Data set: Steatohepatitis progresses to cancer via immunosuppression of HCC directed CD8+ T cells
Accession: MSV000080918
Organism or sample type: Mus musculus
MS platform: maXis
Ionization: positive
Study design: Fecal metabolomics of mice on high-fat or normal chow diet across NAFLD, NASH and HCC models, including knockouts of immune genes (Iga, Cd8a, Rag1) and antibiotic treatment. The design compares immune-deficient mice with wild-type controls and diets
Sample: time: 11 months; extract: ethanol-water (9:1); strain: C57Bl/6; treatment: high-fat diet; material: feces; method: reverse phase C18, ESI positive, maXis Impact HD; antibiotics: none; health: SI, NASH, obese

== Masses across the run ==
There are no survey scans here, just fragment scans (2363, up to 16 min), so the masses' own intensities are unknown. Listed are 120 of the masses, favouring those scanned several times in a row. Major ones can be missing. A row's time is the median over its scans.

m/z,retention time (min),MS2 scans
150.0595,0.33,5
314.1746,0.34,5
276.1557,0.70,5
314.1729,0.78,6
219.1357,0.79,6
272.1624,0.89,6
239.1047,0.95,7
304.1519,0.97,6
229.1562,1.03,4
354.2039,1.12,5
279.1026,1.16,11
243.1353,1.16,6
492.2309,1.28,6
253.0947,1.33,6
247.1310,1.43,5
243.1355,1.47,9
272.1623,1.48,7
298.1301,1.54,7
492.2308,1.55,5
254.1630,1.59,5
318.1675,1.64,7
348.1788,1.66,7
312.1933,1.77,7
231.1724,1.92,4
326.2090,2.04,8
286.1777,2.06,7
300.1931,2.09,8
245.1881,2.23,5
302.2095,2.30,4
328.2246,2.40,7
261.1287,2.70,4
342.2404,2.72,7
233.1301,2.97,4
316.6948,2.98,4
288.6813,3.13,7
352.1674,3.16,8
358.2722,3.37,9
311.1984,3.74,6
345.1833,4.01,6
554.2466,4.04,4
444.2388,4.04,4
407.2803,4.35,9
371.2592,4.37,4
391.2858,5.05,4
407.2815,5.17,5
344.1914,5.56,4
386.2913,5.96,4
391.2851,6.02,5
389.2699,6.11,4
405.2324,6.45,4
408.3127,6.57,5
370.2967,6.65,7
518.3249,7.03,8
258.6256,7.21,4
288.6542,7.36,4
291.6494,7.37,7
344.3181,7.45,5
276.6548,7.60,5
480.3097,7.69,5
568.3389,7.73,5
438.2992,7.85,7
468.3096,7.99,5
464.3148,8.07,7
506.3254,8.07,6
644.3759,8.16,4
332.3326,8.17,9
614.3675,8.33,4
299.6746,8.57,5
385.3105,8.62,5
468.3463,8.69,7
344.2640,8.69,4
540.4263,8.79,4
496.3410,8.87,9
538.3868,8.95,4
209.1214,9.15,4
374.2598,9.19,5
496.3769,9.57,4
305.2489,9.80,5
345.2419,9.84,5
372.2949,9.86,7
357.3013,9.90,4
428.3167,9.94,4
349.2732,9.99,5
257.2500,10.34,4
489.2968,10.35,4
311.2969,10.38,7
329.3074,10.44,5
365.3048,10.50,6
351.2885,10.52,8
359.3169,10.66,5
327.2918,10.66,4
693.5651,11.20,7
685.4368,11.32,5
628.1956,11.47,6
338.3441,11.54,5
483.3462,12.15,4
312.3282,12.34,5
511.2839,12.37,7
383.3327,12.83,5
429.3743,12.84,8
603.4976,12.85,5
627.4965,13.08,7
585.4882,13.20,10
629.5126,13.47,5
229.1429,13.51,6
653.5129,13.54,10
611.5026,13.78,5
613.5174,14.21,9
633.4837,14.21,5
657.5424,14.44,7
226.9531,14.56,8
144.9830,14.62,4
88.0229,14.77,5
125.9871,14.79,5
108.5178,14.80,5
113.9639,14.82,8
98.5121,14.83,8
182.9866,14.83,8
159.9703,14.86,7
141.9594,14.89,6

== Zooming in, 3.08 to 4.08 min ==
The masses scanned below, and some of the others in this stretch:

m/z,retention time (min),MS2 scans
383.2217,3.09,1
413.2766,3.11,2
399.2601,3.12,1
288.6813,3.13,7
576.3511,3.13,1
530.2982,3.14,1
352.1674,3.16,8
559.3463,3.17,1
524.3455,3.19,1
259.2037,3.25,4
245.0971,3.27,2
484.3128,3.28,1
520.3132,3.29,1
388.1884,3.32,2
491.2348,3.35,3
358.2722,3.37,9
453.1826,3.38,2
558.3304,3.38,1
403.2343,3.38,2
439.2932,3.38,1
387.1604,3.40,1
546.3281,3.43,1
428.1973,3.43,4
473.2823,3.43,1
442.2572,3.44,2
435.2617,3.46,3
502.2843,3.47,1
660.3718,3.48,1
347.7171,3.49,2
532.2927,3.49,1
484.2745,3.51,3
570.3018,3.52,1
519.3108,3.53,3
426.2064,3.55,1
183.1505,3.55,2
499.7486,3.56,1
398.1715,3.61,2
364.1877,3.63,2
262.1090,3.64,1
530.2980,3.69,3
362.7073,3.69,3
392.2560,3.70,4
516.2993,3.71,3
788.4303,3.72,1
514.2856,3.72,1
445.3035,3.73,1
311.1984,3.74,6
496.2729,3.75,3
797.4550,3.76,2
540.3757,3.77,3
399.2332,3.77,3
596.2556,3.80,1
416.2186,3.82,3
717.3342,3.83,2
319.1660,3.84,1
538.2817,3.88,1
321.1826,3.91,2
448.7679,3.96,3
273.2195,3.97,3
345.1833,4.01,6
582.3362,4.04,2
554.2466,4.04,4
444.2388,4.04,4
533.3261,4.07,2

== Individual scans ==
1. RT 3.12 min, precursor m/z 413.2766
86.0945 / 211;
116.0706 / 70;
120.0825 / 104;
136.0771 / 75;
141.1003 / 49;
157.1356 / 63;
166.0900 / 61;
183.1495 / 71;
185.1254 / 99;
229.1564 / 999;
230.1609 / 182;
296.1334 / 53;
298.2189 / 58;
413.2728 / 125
Ion C20H37N4O5+, likely [M+H]+ of C20H36N4O5; structure open. Likely class: Polypeptides.
Peaks:
413.2728 precursor
229.1564 C11H21N2O3+ (loss of C9H16N2O2)
183.1495 C10H19N2O+
157.1356 C8H17N2O+
136.0771 C8H10NO+
120.0825 C8H10N+
116.0706 C5H10NO2+

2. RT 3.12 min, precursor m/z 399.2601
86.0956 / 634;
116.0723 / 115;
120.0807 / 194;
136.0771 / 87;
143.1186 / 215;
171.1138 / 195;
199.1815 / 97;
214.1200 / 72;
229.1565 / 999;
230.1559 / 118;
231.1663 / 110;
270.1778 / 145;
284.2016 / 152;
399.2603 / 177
Ion C19H35N4O5+, likely [M+H]+ of C19H34N4O5; structure open.
Peaks:
399.2603 precursor
229.1565 C11H21N2O3+ (loss of C8H14N2O2)
214.1200 C9H16N3O3+ (loss of C10H19NO2)
199.1815 C11H23N2O+
171.1138 C8H15N2O2+
143.1186 C7H15N2O+
136.0771 C8H10NO+
120.0807 C8H10N+
116.0723 C5H10NO2+
86.0956 C5H12N+

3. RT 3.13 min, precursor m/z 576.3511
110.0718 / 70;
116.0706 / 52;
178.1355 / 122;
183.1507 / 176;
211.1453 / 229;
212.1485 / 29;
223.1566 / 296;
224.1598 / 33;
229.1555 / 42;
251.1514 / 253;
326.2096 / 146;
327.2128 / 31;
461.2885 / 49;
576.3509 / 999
Ion C28H46N7O6+, likely [M+H]+ of C28H45N7O6; structure open.
Possible structures for C28H45N7O6 [M+H]+ (probability):
CC(C)CC(NC(=O)C1CCCN1C(=O)C(CC(C)C)NC(=O)C(N)Cc1cnc[nH]1)C(=O)N1CCCC1C(=O)O: 0.13
CCC(C)C(NC(=O)C1CCCN1C(=O)C(NC(=O)C(N)Cc1cnc[nH]1)C(C)CC)C(=O)N1CCCC1C(=O)O (in silico): 0.04
CCC(C)C(NC(=O)C(N)Cc1cnc[nH]1)C(=O)N1CCCC1C(=O)NC(CC(C)C)C(=O)N1CCCC1C(=O)O (in silico): 0.03
something else: 0.80
Peaks:
576.3509 precursor
229.1555 C11H21N2O3+
211.1453 C11H19N2O2+
183.1507 C10H19N2O+
178.1355 C10H16N3+
116.0706 C5H10NO2+
110.0718 C5H8N3+

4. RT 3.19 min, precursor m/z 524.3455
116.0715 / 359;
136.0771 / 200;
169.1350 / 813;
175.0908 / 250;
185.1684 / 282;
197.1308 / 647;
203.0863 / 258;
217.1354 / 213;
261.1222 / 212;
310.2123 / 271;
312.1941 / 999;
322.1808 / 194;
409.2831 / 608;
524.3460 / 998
Ion C26H46N5O6+, likely [M+H]+ of C26H45N5O6; structure open. Likely class: Polypeptides.
Possible structures for C26H45N5O6 [M+H]+ (probability):
CC(C)CC(NC(=O)C(N)C(C)C)C(=O)N1CCCC1C(=O)NC(C(=O)N1CCCC1C(=O)O)C(C)C: 0.09
CCC(C)C(NC(=O)C(N)C(C)C)C(=O)N1CCCC1C(=O)NC(C(=O)N1CCCC1C(=O)O)C(C)C (in silico): 0.03
something else: 0.88
Peaks:
524.3460 precursor
409.2831 C21H37N4O4+ (loss of C5H9NO2)
322.1808 C16H24N3O4+
312.1941 C15H26N3O4+
217.1354 C13H17N2O+
203.0863 C16H11+
169.1350 C9H17N2O+
136.0771 C8H10NO+
116.0715 C5H10NO2+

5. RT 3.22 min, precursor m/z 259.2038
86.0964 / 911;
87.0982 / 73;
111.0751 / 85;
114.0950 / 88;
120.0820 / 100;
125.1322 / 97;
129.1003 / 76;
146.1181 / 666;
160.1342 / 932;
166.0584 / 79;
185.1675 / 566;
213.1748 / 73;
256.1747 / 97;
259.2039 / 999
Ion C13H27N2O3+, likely [M+H]+ of C13H26N2O3; structure open. Likely class: Carboxylic acids and derivatives.
Peaks:
259.2039 precursor
185.1675 C10H21N2O+ (loss of C3H6O2)
160.1342 C8H18NO2+ (loss of C5H9NO)
146.1181 C7H16NO2+ (loss of C6H11NO)
125.1322 C9H17+ (loss of C4H10N2O3)
120.0820 C8H10N+
86.0964 C5H12N+ (loss of C8H15NO3)

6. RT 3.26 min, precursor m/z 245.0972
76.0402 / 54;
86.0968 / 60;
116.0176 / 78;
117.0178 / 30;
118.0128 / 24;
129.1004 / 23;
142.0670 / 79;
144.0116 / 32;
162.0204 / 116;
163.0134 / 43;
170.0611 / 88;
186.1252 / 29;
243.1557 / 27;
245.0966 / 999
Ion formula C10H17N2O3S+; adduct and structure open. A better scan would help confirm this.

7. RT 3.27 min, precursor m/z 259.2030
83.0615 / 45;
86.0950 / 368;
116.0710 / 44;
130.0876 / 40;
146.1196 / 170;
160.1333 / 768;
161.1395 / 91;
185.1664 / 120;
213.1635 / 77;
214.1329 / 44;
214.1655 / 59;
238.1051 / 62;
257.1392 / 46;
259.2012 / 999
Ion C13H27N2O3+, likely [M+H]+ of C13H26N2O3; structure open.
Peaks:
259.2012 precursor
185.1664 C10H21N2O+ (loss of C3H6O2)
160.1333 C8H18NO2+ (loss of C5H9NO)
146.1196 C7H16NO2+ (loss of C6H11NO)
130.0876 C6H12NO2+ (loss of C7H15NO)
116.0710 C5H10NO2+ (loss of C8H17NO)
86.0950 C5H12N+ (loss of C8H15NO3)
83.0615 C4H7N2+ (loss of C9H20O3)

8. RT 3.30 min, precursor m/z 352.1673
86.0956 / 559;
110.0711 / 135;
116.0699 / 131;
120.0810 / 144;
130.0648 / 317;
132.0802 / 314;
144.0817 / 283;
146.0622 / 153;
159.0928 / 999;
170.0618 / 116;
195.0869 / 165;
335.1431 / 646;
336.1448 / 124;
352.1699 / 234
Level 3: C20H21N3O3 | [M+H]+ | Trp-Phe or isomer | NC(Cc1c[nH]c2ccccc12)C(=O)NC(Cc1ccccc1)C(=O)O.
Peaks:
352.1699 precursor
335.1431 C20H19N2O3+ (loss of NH3)
170.0618 C11H8NO+ (loss of C9H14N2O2)
159.0928 C10H11N2+ (loss of C10H11NO3)
146.0622 C9H8NO+
144.0817 C10H10N+
132.0802 C9H10N+
130.0648 C9H8N+
120.0810 C8H10N+

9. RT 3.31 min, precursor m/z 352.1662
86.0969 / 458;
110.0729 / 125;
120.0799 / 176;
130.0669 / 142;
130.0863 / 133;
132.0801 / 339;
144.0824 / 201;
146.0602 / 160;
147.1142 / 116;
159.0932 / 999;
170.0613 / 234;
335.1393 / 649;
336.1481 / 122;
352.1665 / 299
Level 3: C20H21N3O3 | [M+H]+ | Trp-Phe or isomer | NC(Cc1c[nH]c2ccccc12)C(=O)NC(Cc1ccccc1)C(=O)O.
Peaks:
352.1665 precursor
335.1393 C20H19N2O3+ (loss of NH3)
170.0613 C11H8NO+ (loss of C9H14N2O2)
159.0932 C10H11N2+ (loss of C10H11NO3)
146.0602 C9H8NO+
144.0824 C10H10N+
132.0801 C9H10N+
130.0669 C9H8N+
120.0799 C8H10N+

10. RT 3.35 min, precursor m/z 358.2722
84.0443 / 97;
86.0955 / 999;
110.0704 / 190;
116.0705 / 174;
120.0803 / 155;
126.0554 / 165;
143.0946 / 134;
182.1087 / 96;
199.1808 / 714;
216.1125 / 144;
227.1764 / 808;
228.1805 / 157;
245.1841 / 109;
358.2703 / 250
Ion C18H36N3O4+, likely [M+H]+ of C18H35N3O4; structure open.
Possible structures for C18H35N3O4 [M+H]+ (probability):
Leu-leu-leu, CC(C)CC(N)C(=O)NC(CC(C)C)C(=O)NC(CC(C)C)C(=O)O: 0.14
Ile-Ile-Ile, CCC(C)C(N)C(=O)NC(C(=O)NC(C(=O)O)C(C)CC)C(C)CC: 0.04
Ile-Leu-Leu, CCC(C)C(N)C(=O)NC(CC(C)C)C(=O)NC(CC(C)C)C(=O)O: 0.03
Leu-Ile-Leu, CCC(C)C(NC(=O)C(N)CC(C)C)C(=O)NC(CC(C)C)C(=O)O: 0.03
something else: 0.76
Peaks:
358.2703 precursor
245.1841 C12H25N2O3+ (loss of C6H11NO)
227.1764 C12H23N2O2+ (loss of C6H13NO2)
199.1808 C11H23N2O+ (loss of C7H13NO3)
126.0554 C6H8NO2+
120.0803 C8H10N+
116.0705 C5H10NO2+
110.0704 C5H8N3+
86.0955 C5H12N+
84.0443 C4H6NO+

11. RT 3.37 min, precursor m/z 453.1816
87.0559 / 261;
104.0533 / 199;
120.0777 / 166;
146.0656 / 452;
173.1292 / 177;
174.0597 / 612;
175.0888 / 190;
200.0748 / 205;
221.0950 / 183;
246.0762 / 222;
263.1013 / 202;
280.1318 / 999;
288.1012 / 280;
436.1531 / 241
Ion C20H29N4O6S+, likely [M+H]+ of C20H28N4O6S; structure open.
Possible structures for C20H28N4O6S [M+H]+ (probability):
CSCCC(NC(C)=O)C(=O)NC(CC(N)=O)C(=O)NC(Cc1ccccc1)C(=O)O (in silico): 0.22
something else: 0.78
Peaks:
436.1531 C20H26N3O6S+ (loss of NH3)
200.0748 C9H14NO2S+
174.0597 C7H12NO2S+
173.1292 C8H17N2O2+
146.0656 C6H12NOS+
120.0777 C3H10N3O2+
104.0533 C4H10NS+
87.0559 C3H7N2O+

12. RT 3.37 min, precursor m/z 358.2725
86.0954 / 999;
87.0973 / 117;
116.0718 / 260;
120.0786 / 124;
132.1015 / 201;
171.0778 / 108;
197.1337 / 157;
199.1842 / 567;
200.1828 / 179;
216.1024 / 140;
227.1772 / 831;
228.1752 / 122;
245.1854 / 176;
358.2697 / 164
Ion C18H36N3O4+, likely [M+H]+ of C18H35N3O4; structure open.
Peaks:
358.2697 precursor
245.1854 C12H25N2O3+ (loss of C6H11NO)
228.1752 C16H22N+
227.1772 C12H23N2O2+ (loss of C6H13NO2)
197.1337 C15H17+
171.0778 C7H11N2O3+ (loss of C11H25NO)
132.1015 C6H14NO2+
116.0718 C5H10NO2+
86.0954 C5H12N+

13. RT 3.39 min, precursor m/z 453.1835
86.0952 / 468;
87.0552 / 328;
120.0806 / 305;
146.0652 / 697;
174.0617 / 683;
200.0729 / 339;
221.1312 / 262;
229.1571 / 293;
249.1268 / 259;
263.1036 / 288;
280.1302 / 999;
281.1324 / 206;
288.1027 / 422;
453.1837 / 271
Ion C20H29N4O6S+, likely [M+H]+ of C20H28N4O6S; structure open.
Possible structures for C20H28N4O6S [M+H]+ (probability):
CSCCC(NC(C)=O)C(=O)NC(CC(N)=O)C(=O)NC(Cc1ccccc1)C(=O)O (in silico): 0.22
something else: 0.78
Peaks:
453.1837 precursor
263.1036 C13H15N2O4+ (loss of C7H14N2O2S)
146.0652 C6H12NOS+
120.0806 C8H10N+
87.0552 C3H7N2O+
86.0952 C5H12N+

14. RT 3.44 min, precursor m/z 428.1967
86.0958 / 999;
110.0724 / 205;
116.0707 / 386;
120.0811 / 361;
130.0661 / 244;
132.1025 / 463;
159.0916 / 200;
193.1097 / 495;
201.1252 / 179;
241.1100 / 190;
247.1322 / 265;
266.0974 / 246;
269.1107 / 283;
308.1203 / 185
Small ions: 116.0707 C5H10NO2+, 86.0958 C5H12N+.

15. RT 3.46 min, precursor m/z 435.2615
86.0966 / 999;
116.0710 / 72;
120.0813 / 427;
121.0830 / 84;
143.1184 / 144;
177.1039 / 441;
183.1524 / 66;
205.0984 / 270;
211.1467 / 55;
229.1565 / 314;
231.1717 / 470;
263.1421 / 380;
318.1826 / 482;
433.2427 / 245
Ion C22H35N4O5+, likely [M+H]+ of C22H34N4O5; structure open.
Possible structures for C22H34N4O5 [M+H]+ (probability):
CC(C)CC(NC(=O)C(Cc1ccccc1)NC(=O)CN)C(=O)NC(C(=O)O)C(C)C (in silico): 0.07
CC(C)CC(NC(=O)CNC(=O)C(N)Cc1ccccc1)C(=O)NC(C(=O)O)C(C)C (in silico): 0.03
something else: 0.90
Peaks:
318.1826 C17H24N3O3+ (loss of C5H11NO2)
231.1717 C11H23N2O3+
229.1565 C11H21N2O3+
205.0984 C11H13N2O2+
177.1039 C10H13N2O+
143.1184 C7H15N2O+
120.0813 C8H10N+
116.0710 C5H10NO2+
86.0966 C5H12N+

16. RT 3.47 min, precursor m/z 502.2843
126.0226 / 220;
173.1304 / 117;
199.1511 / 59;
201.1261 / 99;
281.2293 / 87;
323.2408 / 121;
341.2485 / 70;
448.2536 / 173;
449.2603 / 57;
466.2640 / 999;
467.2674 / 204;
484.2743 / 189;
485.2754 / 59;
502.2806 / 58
Ion C25H44NO7S+, likely [M+H]+ of C25H43NO7S; structure open. Likely class: Steroids and steroid derivatives.
Possible structures for C25H43NO7S [M+H]+ (probability):
CC(CC(=O)NCCS(=O)(=O)O)C1CCC2C3C(O)C(O)C4CC(O)CCC4(C)C3CCC12C (in silico): 0.14
CC(CC(=O)NCCS(=O)(=O)O)C1CCC2C3C(O)CC4CC(O)CCC4(C)C3CC(O)C12C: 0.06
something else: 0.80
Peaks:
502.2806 precursor
484.2743 C25H42NO6S+ (loss of H2O)
466.2640 C25H40NO5S+ (loss of 2 H2O)
449.2603 C22H41O7S+ (loss of C3H3N)
448.2536 C25H38NO4S+ (loss of 3 H2O)
281.2293 C18H33S+
201.1261 C14H17O+
126.0226 C2H8NO3S+

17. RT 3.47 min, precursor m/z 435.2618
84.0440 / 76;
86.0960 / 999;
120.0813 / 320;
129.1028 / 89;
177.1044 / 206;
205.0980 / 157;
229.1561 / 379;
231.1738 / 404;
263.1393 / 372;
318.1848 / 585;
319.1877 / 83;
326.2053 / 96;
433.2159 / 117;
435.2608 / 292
Ion C22H35N4O5+, likely [M+H]+ of C22H34N4O5; structure open.
Possible structures for C22H34N4O5 [M+H]+ (probability):
CC(C)CC(NC(=O)C(Cc1ccccc1)NC(=O)CN)C(=O)NC(C(=O)O)C(C)C (in silico): 0.07
CC(C)CC(NC(=O)CNC(=O)C(N)Cc1ccccc1)C(=O)NC(C(=O)O)C(C)C (in silico): 0.03
something else: 0.90
Peaks:
435.2608 precursor
326.2053 C16H28N3O4+ (loss of C6H7NO)
263.1393 C14H19N2O3+ (loss of C8H16N2O2)
229.1561 C11H21N2O3+
205.0980 C11H13N2O2+
177.1044 C10H13N2O+
129.1028 C6H13N2O+
120.0813 C8H10N+
86.0960 C5H12N+
84.0440 C4H6NO+

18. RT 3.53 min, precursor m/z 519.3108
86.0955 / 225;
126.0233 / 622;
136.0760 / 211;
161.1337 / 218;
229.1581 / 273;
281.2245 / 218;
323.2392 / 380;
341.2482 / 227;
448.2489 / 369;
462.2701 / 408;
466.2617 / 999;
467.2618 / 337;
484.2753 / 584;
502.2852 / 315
Elutes with scan 16, and together they fit one molecule, C25H43NO7S, as [M+H]+ there and [M+NH4]+ here. [M+NH4]+ of C25H43NO7S; a weak lead is CC(CC(=O)NCCS(=O)(=O)O)C1CCC2C3C(O)CC4CC(O)CCC4(C)C3CC(O)C12C or something close to it.
Possible structures for C25H43NO7S [M+NH4]+ (probability):
CC(CC(=O)NCCS(=O)(=O)O)C1CCC2C3C(O)CC4CC(O)CCC4(C)C3CC(O)C12C: 0.44
CC12CCC(O)CC1CC(O)C1C2CC(O)C2(C)C(CCCC(=O)NCCS(=O)(=O)O)CCC12: 0.09
something else: 0.47
Peaks:
502.2852 C25H44NO7S+ (loss of NH3)
484.2753 C25H42NO6S+ (loss of H2O + NH3)
467.2618 C24H39N2O5S+
466.2617 C25H40NO5S+ (loss of 2 H2O + NH3)
448.2489 C25H38NO4S+
161.1337 C12H17+
136.0760 C8H10NO+
126.0233 C2H8NO3S+
86.0955 C5H12N+

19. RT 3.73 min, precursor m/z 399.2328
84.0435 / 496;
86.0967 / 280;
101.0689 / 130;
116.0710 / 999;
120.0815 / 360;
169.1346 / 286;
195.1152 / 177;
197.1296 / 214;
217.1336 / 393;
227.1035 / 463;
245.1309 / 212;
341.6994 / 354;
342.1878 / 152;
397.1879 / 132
Small ions: 116.0710 C5H10NO2+, 86.0967 C5H12N+. Tentative formulas, best first: C20H35N2O4S+, score 0.11.

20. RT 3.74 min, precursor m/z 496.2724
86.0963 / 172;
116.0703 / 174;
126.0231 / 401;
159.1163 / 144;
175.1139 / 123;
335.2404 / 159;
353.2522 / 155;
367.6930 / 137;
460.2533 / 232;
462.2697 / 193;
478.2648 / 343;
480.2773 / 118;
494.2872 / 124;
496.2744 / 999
Ion formula probably C26H42NO6S+. Likely class: Steroids and steroid derivatives.
Peaks:
496.2744 precursor
478.2648 C26H40NO5S+ (loss of H2O)
460.2533 C26H38NO4S+ (loss of 2 H2O)
159.1163 C12H15+
126.0231 C2H8NO3S+
116.0703 C5H10NO2+
86.0963 C5H12N+

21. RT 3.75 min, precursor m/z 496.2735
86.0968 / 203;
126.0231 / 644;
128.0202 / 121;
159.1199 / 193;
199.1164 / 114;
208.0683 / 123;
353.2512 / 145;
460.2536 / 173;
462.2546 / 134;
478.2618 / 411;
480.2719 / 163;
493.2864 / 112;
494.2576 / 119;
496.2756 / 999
Ion formula C26H42NO6S+; adduct and structure open.
Peaks:
496.2756 precursor
478.2618 C26H40NO5S+ (loss of H2O)
460.2536 C26H38NO4S+ (loss of 2 H2O)
199.1164 C11H19OS+
159.1199 C9H19S+
128.0202 CH6NO6+
126.0231 C2H8NO3S+
86.0968 C5H12N+

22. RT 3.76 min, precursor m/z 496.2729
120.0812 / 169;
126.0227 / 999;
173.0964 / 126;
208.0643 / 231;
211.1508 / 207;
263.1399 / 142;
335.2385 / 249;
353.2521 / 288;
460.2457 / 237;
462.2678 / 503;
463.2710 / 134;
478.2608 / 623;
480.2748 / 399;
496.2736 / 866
Ion formula C26H42NO6S+; adduct and structure open.
Peaks:
496.2736 precursor
478.2608 C26H40NO5S+ (loss of H2O)
208.0643 C7H14NO4S+
173.0964 C12H13O+
126.0227 C2H8NO3S+
120.0812 C8H10N+

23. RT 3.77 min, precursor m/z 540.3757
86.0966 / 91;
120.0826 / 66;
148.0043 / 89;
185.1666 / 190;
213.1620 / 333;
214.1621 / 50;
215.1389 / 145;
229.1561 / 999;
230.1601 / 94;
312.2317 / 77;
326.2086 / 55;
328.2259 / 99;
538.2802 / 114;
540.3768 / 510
Ion C27H50N5O6+, likely [M+H]+ of C27H49N5O6; structure open.
Peaks:
540.3768 precursor
328.2259 C16H30N3O4+
326.2086 C16H28N3O4+
312.2317 C16H30N3O3+
229.1561 C11H21N2O3+
215.1389 C10H19N2O3+
214.1621 C15H20N+
185.1666 C10H21N2O+
120.0826 C8H10N+
86.0966 C5H12N+

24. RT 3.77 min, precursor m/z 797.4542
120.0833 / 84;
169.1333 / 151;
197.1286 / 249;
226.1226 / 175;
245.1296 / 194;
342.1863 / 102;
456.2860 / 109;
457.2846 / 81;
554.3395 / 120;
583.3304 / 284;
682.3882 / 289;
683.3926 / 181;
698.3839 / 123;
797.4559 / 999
Ion C40H61N8O9+, likely [M+H]+ of C40H60N8O9; structure open.
Possible structures for C40H60N8O9 [M+H]+ (probability):
CC(C)CC(NC(=O)C(Cc1ccccc1)NC(=O)C1CCCN1C(=O)C1CCCN1C(=O)C(N)C(C)C)C(=O)NC(CCC(N)=O)C(=O)N1CCCC1C(=O)O: 0.12
something else: 0.88
Peaks:
797.4559 precursor
226.1226 C15H16NO+
169.1333 C9H17N2O+

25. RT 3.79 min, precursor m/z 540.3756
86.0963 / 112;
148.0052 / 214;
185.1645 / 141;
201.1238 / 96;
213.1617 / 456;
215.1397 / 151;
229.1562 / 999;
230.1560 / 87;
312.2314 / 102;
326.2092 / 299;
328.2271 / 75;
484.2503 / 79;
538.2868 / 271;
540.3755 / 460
Ion C27H50N5O6+, likely [M+H]+ of C27H49N5O6; structure open. A better scan would help confirm this.
Peaks:
328.2271 C16H30N3O4+
326.2092 C16H28N3O4+
312.2314 C16H30N3O3+
230.1560 C15H20NO+
229.1562 C11H21N2O3+
215.1397 C10H19N2O3+
213.1617 C11H21N2O2+
201.1238 C9H17N2O3+
185.1645 C10H21N2O+
86.0963 C5H12N+

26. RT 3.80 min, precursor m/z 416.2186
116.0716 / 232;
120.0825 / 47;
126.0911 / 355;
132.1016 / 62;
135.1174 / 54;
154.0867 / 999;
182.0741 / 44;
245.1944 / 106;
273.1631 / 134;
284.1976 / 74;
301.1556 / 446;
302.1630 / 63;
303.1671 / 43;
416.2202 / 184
Ion C22H30N3O5+, likely [M+H]+ of C22H29N3O5; structure open.
Peaks:
416.2202 precursor
301.1556 C17H21N2O3+ (loss of C5H9NO2)
284.1976 C14H26N3O3+ (loss of C8H4O2)
154.0867 C8H12NO2+
135.1174 C10H15+
132.1016 C6H14NO2+
126.0911 C7H12NO+
120.0825 C8H10N+
116.0716 C5H10NO2+

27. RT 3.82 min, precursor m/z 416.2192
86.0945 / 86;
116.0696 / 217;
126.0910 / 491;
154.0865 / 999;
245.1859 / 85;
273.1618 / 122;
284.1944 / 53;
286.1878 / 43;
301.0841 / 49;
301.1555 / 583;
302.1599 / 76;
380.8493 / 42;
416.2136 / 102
Ion C22H30N3O5+, likely [M+H]+ of C22H29N3O5; structure open.
Peaks:
301.1555 C17H21N2O3+ (loss of C5H9NO2)
301.0841 C15H13N2O5+ (loss of C7H17N)
245.1859 C12H25N2O3+ (loss of C10H5NO2)
154.0865 C8H12NO2+
126.0910 C7H12NO+
116.0696 C5H10NO2+

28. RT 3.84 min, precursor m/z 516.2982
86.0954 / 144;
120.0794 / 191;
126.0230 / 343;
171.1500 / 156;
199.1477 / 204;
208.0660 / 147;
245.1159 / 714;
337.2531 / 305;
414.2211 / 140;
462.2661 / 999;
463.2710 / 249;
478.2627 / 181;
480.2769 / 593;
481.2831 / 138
Ion C26H46NO7S+, likely [M+H]+ of C26H45NO7S; structure open.
Peaks:
480.2769 C26H42NO5S+ (loss of 2 H2O)
462.2661 C26H40NO4S+ (loss of 3 H2O)
245.1159 C15H17O3+
208.0660 C7H14NO4S+
199.1477 C15H19+
126.0230 C2H8NO3S+
120.0794 C8H10N+
86.0954 C5H12N+

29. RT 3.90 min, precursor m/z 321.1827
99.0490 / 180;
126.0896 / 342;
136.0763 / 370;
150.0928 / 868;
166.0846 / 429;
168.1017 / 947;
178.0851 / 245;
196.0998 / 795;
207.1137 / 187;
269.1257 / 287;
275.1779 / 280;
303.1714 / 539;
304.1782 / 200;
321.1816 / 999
Ion C17H25N2O4+, likely [M+H]+ of C17H24N2O4; structure open.
Peaks:
321.1816 precursor
303.1714 C17H23N2O3+ (loss of H2O)
275.1779 C16H23N2O2+ (loss of CH2O2)
207.1137 C11H15N2O2+ (loss of C6H10O2)
196.0998 C10H14NO3+ (loss of C7H11NO)
178.0851 C10H12NO2+ (loss of C7H13NO2)
168.1017 C9H14NO2+ (loss of C8H11NO2)
150.0928 C9H12NO+ (loss of C8H13NO3)
136.0763 C8H10NO+ (loss of C9H15NO3)

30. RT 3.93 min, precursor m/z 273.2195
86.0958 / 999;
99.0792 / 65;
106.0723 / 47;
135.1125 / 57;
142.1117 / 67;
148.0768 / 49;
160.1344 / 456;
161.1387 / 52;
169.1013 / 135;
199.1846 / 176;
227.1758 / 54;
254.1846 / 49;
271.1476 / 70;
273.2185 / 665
Ion C14H29N2O3+, likely [M+H]+ of C14H28N2O3; structure open. Likely class: Carboxylic acids and derivatives.
Peaks:
273.2185 precursor
227.1758 C12H23N2O2+ (loss of C2H6O)
160.1344 C8H18NO2+ (loss of C6H11NO)
148.0768 C9H10NO+
135.1125 C5H15N2O2+ (loss of C9H14O)
99.0792 C6H11O+ (loss of C8H18N2O2)
86.0958 C5H12N+ (loss of C9H17NO3)

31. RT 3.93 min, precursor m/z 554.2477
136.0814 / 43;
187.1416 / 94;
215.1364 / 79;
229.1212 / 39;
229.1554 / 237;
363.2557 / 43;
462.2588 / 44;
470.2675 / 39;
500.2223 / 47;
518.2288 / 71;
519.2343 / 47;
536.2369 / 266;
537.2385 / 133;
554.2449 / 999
Ion C27H34FN7O3P+; neutral C27H33FN7O3P, RDBE 15; structure open.

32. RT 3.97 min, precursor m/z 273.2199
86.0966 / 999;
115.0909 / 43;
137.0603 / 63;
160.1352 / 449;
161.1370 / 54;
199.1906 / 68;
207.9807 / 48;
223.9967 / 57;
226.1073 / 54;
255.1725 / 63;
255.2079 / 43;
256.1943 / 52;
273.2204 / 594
Ion C14H29N2O3+, likely [M+H]+ of C14H28N2O3; structure open.
Peaks:
273.2204 precursor
256.1943 C14H26NO3+ (loss of NH3)
255.2079 C14H27N2O2+ (loss of H2O)
160.1352 C8H18NO2+ (loss of C6H11NO)
137.0603 C8H9O2+
86.0966 C5H12N+ (loss of C9H17NO3)

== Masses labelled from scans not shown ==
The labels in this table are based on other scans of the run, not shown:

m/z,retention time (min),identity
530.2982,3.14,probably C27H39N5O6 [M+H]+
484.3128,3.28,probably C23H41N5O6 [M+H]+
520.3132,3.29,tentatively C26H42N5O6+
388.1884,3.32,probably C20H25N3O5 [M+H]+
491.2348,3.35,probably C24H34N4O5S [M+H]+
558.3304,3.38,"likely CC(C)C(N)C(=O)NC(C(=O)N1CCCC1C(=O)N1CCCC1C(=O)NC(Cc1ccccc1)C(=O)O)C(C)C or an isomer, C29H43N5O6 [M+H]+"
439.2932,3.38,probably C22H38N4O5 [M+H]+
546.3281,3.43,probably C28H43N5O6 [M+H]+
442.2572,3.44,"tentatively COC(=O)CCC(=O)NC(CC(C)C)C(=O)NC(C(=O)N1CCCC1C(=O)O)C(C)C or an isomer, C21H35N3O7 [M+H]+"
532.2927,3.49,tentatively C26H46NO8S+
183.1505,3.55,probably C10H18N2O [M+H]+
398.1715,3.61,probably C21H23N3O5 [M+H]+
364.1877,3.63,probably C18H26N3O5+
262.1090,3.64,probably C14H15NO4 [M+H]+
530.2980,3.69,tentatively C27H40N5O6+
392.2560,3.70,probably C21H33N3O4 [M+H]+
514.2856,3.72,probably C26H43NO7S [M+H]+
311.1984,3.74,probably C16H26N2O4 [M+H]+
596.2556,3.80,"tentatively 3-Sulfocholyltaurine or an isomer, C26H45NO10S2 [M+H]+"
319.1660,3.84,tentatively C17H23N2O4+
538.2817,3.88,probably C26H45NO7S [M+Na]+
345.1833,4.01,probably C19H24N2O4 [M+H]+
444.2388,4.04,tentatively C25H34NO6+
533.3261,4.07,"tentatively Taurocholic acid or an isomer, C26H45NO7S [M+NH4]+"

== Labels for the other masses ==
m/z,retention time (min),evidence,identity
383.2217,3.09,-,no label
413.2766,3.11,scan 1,probably C20H36N4O5 [M+H]+
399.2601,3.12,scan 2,probably C19H34N4O5 [M+H]+
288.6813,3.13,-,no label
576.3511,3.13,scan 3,probably C28H45N7O6 [M+H]+
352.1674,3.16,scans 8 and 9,"tentatively Trp-Phe or an isomer, C20H21N3O3 [M+H]+"
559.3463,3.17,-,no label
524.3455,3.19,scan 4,probably C26H45N5O6 [M+H]+
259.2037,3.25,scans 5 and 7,probably C13H26N2O3 [M+H]+
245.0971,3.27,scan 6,probably C10H17N2O3S+
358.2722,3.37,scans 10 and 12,probably C18H35N3O4 [M+H]+
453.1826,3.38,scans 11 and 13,probably C20H28N4O6S [M+H]+
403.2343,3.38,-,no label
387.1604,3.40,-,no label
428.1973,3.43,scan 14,no label
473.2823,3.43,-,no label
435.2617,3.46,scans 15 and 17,probably C22H34N4O5 [M+H]+
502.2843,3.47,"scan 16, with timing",probably [M+H]+ of the molecule that gives 519.3108 (C25H43NO7S)
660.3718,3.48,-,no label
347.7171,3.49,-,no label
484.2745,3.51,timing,probably [M+H-H2O]+ of the molecule that gives 519.3108 (C25H43NO7S)
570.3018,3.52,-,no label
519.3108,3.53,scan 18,"tentatively CC(CC(=O)NCCS(=O)(=O)O)C1CCC2C3C(O)CC4CC(O)CCC4(C)C3CC(O)C12C or an isomer, C25H43NO7S [M+NH4]+"
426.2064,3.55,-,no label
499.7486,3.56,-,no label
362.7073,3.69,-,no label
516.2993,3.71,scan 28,probably C26H45NO7S [M+H]+
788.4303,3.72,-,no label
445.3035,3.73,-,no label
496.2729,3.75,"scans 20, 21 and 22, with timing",probably [M+H-H2O]+ of the molecule that gives 514.2856 (C26H43NO7S)
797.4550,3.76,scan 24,probably C40H60N8O9 [M+H]+
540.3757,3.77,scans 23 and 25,probably C27H49N5O6 [M+H]+
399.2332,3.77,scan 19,no label
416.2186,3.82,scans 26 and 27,probably C22H29N3O5 [M+H]+
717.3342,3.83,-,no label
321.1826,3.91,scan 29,probably C17H24N2O4 [M+H]+
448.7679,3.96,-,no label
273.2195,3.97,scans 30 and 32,probably C14H28N2O3 [M+H]+
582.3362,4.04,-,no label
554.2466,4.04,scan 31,C27H34FN7O3P+

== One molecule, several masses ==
- At 3.53 min, 3 masses probably come from one molecule, tentatively CC(CC(=O)NCCS(=O)(=O)O)C1CCC2C3C(O)CC4CC(O)CCC4(C)C3CC(O)C12C or an isomer (C25H43NO7S): 519.3108 [M+NH4]+, 502.2843 [M+H]+ and 484.2745 [M+H-H2O]+.
- At 3.72 min, 2 masses probably come from one molecule, C26H43NO7S: 514.2856 [M+H]+ and 496.2729 [M+H-H2O]+.